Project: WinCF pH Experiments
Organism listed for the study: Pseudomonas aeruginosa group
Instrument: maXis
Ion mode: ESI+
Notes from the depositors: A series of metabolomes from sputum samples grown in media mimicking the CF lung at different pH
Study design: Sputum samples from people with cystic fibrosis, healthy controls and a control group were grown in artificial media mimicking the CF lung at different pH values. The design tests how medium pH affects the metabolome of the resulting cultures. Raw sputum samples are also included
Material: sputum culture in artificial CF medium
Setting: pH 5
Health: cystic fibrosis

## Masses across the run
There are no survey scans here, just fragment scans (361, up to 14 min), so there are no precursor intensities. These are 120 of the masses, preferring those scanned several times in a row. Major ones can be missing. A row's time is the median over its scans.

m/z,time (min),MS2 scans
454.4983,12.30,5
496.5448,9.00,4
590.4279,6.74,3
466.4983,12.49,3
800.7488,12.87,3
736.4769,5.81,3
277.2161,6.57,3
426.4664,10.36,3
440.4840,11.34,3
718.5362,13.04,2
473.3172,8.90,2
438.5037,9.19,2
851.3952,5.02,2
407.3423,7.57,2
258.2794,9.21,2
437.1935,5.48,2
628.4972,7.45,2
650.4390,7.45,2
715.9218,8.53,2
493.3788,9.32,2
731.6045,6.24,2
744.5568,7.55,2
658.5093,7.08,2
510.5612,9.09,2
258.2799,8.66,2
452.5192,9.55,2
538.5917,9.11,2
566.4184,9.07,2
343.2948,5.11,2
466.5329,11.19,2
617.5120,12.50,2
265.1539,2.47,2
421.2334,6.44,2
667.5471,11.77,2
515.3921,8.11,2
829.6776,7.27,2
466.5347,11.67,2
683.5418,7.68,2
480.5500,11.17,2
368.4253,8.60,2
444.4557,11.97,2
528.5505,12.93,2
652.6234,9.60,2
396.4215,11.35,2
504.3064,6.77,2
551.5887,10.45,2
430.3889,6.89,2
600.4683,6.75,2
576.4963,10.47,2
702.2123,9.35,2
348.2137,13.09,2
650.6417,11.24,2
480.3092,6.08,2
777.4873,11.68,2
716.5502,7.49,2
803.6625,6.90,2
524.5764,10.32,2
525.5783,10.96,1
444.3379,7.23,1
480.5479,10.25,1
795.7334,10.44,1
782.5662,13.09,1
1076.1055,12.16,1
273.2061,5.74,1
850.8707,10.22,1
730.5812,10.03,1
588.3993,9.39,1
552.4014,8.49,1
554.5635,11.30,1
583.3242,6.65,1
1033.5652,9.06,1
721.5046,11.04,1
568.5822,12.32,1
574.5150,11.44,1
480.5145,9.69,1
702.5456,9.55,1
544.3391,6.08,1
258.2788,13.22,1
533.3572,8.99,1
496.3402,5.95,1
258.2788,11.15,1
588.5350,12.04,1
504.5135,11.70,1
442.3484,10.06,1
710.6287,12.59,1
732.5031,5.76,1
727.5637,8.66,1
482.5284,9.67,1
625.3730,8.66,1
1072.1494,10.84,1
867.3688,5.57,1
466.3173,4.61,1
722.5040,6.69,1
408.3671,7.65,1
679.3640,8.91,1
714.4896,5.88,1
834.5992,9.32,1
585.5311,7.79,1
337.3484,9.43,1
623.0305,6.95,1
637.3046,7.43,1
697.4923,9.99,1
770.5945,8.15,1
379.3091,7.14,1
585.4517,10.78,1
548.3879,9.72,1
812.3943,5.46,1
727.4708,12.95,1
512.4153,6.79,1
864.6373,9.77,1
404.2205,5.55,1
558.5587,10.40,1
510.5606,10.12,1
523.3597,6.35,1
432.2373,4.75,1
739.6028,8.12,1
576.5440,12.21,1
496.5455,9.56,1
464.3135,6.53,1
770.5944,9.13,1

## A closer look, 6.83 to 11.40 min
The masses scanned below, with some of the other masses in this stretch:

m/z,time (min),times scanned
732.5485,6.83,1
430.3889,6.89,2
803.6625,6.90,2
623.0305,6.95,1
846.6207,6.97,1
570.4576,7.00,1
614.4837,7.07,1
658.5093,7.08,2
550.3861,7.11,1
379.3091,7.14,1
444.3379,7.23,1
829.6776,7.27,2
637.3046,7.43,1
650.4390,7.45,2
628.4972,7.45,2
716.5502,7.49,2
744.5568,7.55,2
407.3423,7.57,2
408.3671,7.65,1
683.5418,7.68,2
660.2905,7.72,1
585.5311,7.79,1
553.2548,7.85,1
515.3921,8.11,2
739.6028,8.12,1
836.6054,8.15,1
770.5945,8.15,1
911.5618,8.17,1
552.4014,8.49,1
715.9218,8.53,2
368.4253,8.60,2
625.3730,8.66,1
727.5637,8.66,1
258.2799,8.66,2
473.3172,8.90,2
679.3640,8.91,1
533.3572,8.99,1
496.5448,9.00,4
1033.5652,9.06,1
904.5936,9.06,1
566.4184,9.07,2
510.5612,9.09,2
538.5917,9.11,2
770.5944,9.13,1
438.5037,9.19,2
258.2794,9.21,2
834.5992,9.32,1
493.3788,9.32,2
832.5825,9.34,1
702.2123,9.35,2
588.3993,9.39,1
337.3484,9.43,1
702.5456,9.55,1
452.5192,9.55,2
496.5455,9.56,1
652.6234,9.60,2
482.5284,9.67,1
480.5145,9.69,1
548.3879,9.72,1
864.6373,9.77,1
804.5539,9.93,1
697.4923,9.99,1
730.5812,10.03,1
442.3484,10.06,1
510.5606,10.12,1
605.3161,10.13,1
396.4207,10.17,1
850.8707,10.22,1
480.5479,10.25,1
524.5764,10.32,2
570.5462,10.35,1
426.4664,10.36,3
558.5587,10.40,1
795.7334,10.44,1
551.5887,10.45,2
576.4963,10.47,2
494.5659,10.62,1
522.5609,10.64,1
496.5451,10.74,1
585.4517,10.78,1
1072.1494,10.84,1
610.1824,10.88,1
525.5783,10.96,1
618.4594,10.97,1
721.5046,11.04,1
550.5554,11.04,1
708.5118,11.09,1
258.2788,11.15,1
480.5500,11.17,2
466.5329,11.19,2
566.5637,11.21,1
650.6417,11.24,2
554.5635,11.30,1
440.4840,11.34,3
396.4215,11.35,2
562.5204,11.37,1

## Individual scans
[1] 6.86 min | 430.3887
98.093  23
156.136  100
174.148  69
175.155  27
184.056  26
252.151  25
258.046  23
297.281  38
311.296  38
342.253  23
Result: Best ion formula, uncertain: C25H52NO4+. A better scan would help confirm this.

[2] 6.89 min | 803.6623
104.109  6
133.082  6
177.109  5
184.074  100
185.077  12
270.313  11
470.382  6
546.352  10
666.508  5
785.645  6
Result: Best ion formula, uncertain: C45H92N2O7P+. Confidence 0.80.
Annotated peaks: 184.074 C5H15NO4P+

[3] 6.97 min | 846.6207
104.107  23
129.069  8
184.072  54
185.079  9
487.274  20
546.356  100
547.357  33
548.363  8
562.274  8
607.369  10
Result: Best ion formula, uncertain: C46H89NO10P+. Confidence 0.83.
Annotated peaks: 546.356 C28H53NO7P+; 184.072 C5H15NO4P+; 104.107 C5H14NO+

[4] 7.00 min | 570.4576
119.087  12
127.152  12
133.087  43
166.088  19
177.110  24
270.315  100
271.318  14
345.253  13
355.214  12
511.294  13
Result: Best ion formula, uncertain: C29H64NO9+.

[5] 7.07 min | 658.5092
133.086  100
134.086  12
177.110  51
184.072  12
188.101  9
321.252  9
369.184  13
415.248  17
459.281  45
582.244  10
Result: Ion C33H72NO11+, likely [M+NH4]+ of C33H68O11; structure open. Confidence 0.75.
Annotated peaks: 459.281 C20H43O11+; 133.086 C6H13O3+
Chance of each structure for C33H68O11 [M+NH4]+: C13-Alcohol-10-ethoxylate, CCCCCCCCCCCCCOCCOCCOCCOCCOCCOCCOCCOCCOCCOCCO 14%; CCCCCCCOCCOCCOCCOCCOCC(O)COCCOCCOCCOCCOCCCCCCC 4%; none of these 82%

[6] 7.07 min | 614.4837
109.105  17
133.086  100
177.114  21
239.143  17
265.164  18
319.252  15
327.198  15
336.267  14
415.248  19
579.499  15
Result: Best ion formula, uncertain: C31H68NO10+. Confidence 0.74.
Annotated peaks: 336.267 C24H34N+; 319.252 C20H33NO2+•; 265.164 C12H25O6+; 239.143 C17H19O+; 177.114 C11H15NO+•; 133.086 C6H13O3+

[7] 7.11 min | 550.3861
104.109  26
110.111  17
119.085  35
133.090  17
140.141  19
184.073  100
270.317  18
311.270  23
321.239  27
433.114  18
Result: Composition C28H57NO7P+; not identified further.

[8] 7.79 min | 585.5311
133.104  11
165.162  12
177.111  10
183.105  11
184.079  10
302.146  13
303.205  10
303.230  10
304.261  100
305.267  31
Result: No confident match or formula.

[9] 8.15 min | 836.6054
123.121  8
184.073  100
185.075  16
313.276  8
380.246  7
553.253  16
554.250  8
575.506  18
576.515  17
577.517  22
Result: Unknown.

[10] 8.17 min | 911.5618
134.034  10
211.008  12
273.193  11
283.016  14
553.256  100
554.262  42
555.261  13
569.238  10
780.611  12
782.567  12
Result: Best ion formula, uncertain: C47H85NaO13P+. Confidence 0.68.
Annotated peaks: 569.238 C24H42O13P+; 553.256 C26H43NaO9P+; 211.008 C5H7O9+

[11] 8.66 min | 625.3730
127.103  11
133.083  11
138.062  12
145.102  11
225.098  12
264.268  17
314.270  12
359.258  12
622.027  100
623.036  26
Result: Small ions: 145.102 C11H13+.

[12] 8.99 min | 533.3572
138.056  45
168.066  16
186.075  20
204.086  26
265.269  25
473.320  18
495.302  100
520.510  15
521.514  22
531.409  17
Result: Small ions: 138.056 C7H8NO2+.

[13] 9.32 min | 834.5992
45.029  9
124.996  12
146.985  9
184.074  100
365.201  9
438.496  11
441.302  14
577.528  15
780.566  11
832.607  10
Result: Ion C48H85NO8P+, likely [M+H]+ of C48H84NO8P; structure open. Confidence 0.94. Likely class: Glycerophospholipids.
Annotated peaks: 780.566 C48H79NO5P+ (loss of 3 H2O); 577.528 C34H74O4P+; 184.074 C5H15NO4P+; 146.985 C4H4O4P+

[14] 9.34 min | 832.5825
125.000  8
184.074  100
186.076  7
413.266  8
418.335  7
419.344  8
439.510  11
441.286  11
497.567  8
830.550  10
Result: Ion C48H83NO8P+, likely [M+H]+ of C48H82NO8P; structure open. Confidence 0.87. Likely class: Glycerophospholipids.
Annotated peaks: 184.074 C5H15NO4P+; 125.000 C2H6O4P+

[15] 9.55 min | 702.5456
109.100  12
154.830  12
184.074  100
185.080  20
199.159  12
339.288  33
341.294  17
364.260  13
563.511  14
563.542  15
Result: Best ion formula, uncertain: C39H77NO7P+. Confidence 0.51.
Annotated peaks: 563.542 C37H71O3+; 364.260 C18H39NO4P+; 339.288 C21H39O3+; 185.080 C9H13O4+; 184.074 C5H15NO4P+; 109.100 C8H13+

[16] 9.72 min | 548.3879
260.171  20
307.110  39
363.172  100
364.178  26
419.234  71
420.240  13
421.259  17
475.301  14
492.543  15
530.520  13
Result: Unknown.

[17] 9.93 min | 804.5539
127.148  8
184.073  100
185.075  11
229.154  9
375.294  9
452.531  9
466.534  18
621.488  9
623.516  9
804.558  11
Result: Ion C46H79NO8P+, likely [M+H]+ of C46H78NO8P; structure open. Confidence 0.75. Likely class: Glycerophospholipids.
Annotated peaks: 804.558 C46H79NO8P+ precursor; 466.534 C32H68N+; 184.073 C5H15NO4P+; 127.148 C9H19+

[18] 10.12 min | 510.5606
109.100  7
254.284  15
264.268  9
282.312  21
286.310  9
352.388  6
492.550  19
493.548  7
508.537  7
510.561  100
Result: Best ion formula, uncertain: C34H72NO+.

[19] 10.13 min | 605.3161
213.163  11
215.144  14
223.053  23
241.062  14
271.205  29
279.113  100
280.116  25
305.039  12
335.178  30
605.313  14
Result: [M+H]+ of C33H50O6P2. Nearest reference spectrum Bis (2,4-di-tert-butylphenyl) pentaerythritol diphosphite, CC(C)(C)c1ccc(OP2OCC3(CO2)COP(Oc2ccc(C(C)(C)C)cc2C(C)(C)C)OC3)c(C(C)(C)C)c1; the fit is partial, so an isomer is as likely.
Annotated peaks: 605.313 C33H51O6P2+ precursor; 335.178 C19H28O3P+; 271.205 C19H27O+; 215.144 C15H19O+; 213.163 C16H21+

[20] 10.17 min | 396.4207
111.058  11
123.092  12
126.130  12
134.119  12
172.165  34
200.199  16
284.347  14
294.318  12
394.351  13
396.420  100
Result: Best ion formula, uncertain: C26H54NO+. A better scan would help confirm this.

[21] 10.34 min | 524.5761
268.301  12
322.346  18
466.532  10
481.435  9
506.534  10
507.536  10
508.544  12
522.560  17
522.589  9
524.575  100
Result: Best ion formula, uncertain: C35H74NO+.

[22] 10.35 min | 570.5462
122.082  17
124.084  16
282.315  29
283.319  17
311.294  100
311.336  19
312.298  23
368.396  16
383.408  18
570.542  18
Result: Best ion formula, uncertain: C35H72NO4+.

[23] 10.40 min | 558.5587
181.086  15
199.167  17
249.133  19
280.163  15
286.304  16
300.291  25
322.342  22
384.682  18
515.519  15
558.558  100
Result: Best ion formula, uncertain: C36H73NNaO+. Another ion of the same compound would help confirm this. Some main peaks are unassigned, so the spectrum may be mixed.

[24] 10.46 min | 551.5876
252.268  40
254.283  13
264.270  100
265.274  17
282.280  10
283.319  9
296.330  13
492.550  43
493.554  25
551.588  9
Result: Formula candidates: C36H75N2O+ 0.87. The first would be C36H74N2O as [M+H]+. Assuming C36H75N2O+: assigned product ions: 492.550 C34H70N+, 296.330 C20H42N+, 282.280 C18H36NO+, 264.270 C18H34N+, 254.283 C17H36N+, 252.268 C17H34N+.

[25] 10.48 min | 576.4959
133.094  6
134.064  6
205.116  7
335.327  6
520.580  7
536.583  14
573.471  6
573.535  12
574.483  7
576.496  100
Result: Composition C34H67NNaO4+; not identified further. Another ion of the same compound would help confirm this.

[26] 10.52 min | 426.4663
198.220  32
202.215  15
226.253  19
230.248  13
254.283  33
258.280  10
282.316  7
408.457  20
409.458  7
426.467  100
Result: Composition C28H60NO+; not identified further. Confidence 0.94.
Annotated peaks: 426.467 C28H60NO+ precursor; 408.457 C28H58N+ (loss of H2O); 282.316 C19H40N+; 258.280 C16H36NO+; 254.283 C17H36N+; 230.248 C14H32NO+; 226.253 C15H32N+; 202.215 C12H28NO+; 198.220 C13H28N+
Chance of each structure for C28H59NO [M+H]+: 1-(hexadecylamino)dodecan-2-ol, CCCCCCCCCCCCCCCCNCC(O)CCCCCCCCCC 14%; N,N-di(tetradecyl)hydroxylamine, CCCCCCCCCCCCCCN(O)CCCCCCCCCCCCCC 12%; 1-(dodecylamino)hexadecan-2-ol, CCCCCCCCCCCCCCC(O)CNCCCCCCCCCCCC 10%; 1-[butyl(dodecyl)amino]dodecan-3-ol, CCCCCCCCCCCCN(CCCC)CCC(O)CCCCCCCCC 6%; none of these 58%

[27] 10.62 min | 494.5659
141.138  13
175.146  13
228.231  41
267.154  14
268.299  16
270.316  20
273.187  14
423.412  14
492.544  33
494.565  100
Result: Best ion formula, uncertain: C34H72N+. Some main peaks are unassigned, so the spectrum may be mixed.

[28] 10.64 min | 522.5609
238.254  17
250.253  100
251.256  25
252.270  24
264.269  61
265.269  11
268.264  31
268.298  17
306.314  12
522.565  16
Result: Best ion formula, uncertain: C35H72NO+. Confidence 0.58.
Annotated peaks: 522.565 C35H72NO+ precursor; 268.298 C18H38N+; 268.264 C17H34NO+; 264.269 C18H34N+; 252.270 C17H34N+; 250.253 C17H32N+

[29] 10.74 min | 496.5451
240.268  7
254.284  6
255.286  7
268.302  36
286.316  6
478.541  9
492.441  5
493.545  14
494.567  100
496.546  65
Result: Best ion formula, uncertain: C33H70NO+.

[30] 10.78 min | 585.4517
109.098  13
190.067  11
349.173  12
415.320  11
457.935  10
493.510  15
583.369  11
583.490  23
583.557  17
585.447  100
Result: Best ion formula, uncertain: C37H61O5+.

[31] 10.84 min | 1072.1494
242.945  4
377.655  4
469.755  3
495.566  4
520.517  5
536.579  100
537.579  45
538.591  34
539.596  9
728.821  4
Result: Best ion formula, uncertain: C72H147N2O2+. Another ion of the same compound would help confirm this. Some main peaks are unassigned, so the spectrum may be mixed.

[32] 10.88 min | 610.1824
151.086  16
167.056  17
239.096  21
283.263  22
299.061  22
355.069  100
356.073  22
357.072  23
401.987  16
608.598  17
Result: Reads as siloxane background ion. A better scan would help confirm this. Confidence 0.93.

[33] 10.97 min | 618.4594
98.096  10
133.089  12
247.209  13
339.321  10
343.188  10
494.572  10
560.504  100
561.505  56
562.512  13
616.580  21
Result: Small ions: 98.096 C6H12N+.

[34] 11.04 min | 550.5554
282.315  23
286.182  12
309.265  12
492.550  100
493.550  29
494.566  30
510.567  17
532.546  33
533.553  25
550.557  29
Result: Best ion formula, uncertain: C36H72NO2+. Confidence 0.87.
Annotated peaks: 550.557 C36H72NO2+ precursor; 532.546 C36H70NO+ (loss of H2O); 494.566 C34H72N+ (loss of C2O2); 492.550 C34H70N+ (loss of C2H2O2); 282.315 C19H40N+

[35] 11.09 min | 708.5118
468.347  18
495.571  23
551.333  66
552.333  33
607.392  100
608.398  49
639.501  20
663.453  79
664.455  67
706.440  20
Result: Mass differences fit C2H7N to 663.453.

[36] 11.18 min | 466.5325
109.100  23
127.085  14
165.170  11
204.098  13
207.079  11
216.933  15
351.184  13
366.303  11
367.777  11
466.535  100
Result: Best ion formula, uncertain: C32H68N+. A better scan would help confirm this.

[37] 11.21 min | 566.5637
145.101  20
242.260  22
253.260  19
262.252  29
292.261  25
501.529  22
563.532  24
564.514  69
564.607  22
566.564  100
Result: Small ions: 145.101 C11H13+.

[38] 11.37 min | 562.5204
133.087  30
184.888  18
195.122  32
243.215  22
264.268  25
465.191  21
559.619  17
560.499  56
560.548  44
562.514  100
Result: ceramide; Cer 18:1;O2/18:2; C36H67NO3; [M+H]+. Double-bond positions are not determined.
Annotated peaks: 562.514 C36H68NO3+ precursor; 264.268 C18H34N+

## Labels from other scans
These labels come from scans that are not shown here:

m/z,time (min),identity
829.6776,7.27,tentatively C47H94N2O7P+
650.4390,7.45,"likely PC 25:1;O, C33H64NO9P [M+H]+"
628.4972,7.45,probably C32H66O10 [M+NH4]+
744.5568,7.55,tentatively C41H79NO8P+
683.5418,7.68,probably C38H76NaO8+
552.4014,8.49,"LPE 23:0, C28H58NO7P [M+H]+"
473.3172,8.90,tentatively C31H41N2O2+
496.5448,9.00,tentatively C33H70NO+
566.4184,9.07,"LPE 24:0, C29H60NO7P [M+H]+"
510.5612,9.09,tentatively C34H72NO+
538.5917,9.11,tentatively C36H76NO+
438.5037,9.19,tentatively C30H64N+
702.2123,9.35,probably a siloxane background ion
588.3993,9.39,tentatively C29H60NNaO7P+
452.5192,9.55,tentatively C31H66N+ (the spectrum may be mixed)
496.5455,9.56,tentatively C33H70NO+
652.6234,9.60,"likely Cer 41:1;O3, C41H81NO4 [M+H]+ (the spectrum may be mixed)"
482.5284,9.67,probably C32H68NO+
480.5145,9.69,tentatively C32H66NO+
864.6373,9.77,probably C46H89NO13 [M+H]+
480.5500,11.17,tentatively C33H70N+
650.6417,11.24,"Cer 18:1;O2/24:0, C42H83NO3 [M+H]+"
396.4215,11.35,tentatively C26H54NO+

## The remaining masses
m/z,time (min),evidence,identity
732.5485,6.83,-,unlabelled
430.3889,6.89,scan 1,tentatively C25H52NO4+
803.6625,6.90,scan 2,tentatively C45H92N2O7P+
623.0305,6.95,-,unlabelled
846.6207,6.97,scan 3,tentatively C46H89NO10P+
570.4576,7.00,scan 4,tentatively C29H64NO9+
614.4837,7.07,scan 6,tentatively C31H68NO10+
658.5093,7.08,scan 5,probably C33H68O11 [M+NH4]+
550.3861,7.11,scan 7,probably C28H57NO7P+
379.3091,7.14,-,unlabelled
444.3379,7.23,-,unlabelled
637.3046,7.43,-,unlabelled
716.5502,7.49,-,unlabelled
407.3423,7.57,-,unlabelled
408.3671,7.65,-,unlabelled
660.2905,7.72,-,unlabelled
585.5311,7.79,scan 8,unlabelled
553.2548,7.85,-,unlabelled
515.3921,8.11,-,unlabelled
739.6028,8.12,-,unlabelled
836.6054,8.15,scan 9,unlabelled
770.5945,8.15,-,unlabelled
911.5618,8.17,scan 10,tentatively C47H85NaO13P+
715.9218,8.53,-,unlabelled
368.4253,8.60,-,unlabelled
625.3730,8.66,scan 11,unlabelled
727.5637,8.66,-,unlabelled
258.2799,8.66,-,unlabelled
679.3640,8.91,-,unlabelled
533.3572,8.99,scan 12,unlabelled
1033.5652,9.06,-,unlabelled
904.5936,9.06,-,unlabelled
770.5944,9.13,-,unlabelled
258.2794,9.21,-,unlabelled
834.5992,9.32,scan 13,probably C48H84NO8P [M+H]+
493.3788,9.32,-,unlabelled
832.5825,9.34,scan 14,probably C48H82NO8P [M+H]+
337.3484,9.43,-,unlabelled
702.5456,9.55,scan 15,tentatively C39H77NO7P+
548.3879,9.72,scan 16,unlabelled
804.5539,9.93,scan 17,probably C46H78NO8P [M+H]+
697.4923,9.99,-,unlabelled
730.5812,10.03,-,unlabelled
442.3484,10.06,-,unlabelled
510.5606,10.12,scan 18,tentatively C34H72NO+
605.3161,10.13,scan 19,"tentatively Bis (2,4-di-tert-butylphenyl) pentaerythritol diphosphite or an isomer, C33H50O6P2 [M+H]+, usually a lab contaminant"
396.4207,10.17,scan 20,tentatively C26H54NO+
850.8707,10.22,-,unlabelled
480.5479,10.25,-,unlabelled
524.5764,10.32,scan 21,tentatively C35H74NO+
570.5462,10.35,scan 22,tentatively C35H72NO4+
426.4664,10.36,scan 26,C28H60NO+
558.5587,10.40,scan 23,tentatively C36H73NNaO+ (the spectrum may be mixed)
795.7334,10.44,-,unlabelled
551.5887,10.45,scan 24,unlabelled
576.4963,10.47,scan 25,probably C34H67NNaO4+
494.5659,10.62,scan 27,tentatively C34H72N+ (the spectrum may be mixed)
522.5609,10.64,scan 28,tentatively C35H72NO+
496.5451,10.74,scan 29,tentatively C33H70NO+
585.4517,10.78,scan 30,tentatively C37H61O5+
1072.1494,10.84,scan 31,tentatively C72H147N2O2+ (the spectrum may be mixed)
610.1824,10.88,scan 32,probably a siloxane background ion
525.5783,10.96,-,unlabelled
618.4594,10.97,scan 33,unlabelled
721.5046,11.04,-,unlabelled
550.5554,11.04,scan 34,tentatively C36H72NO2+
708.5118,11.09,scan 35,unlabelled
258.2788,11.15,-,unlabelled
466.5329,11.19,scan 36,tentatively C32H68N+
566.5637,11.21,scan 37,unlabelled
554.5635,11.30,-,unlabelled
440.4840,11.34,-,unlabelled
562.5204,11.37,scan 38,"Cer 18:1;O2/18:2, C36H67NO3 [M+H]+"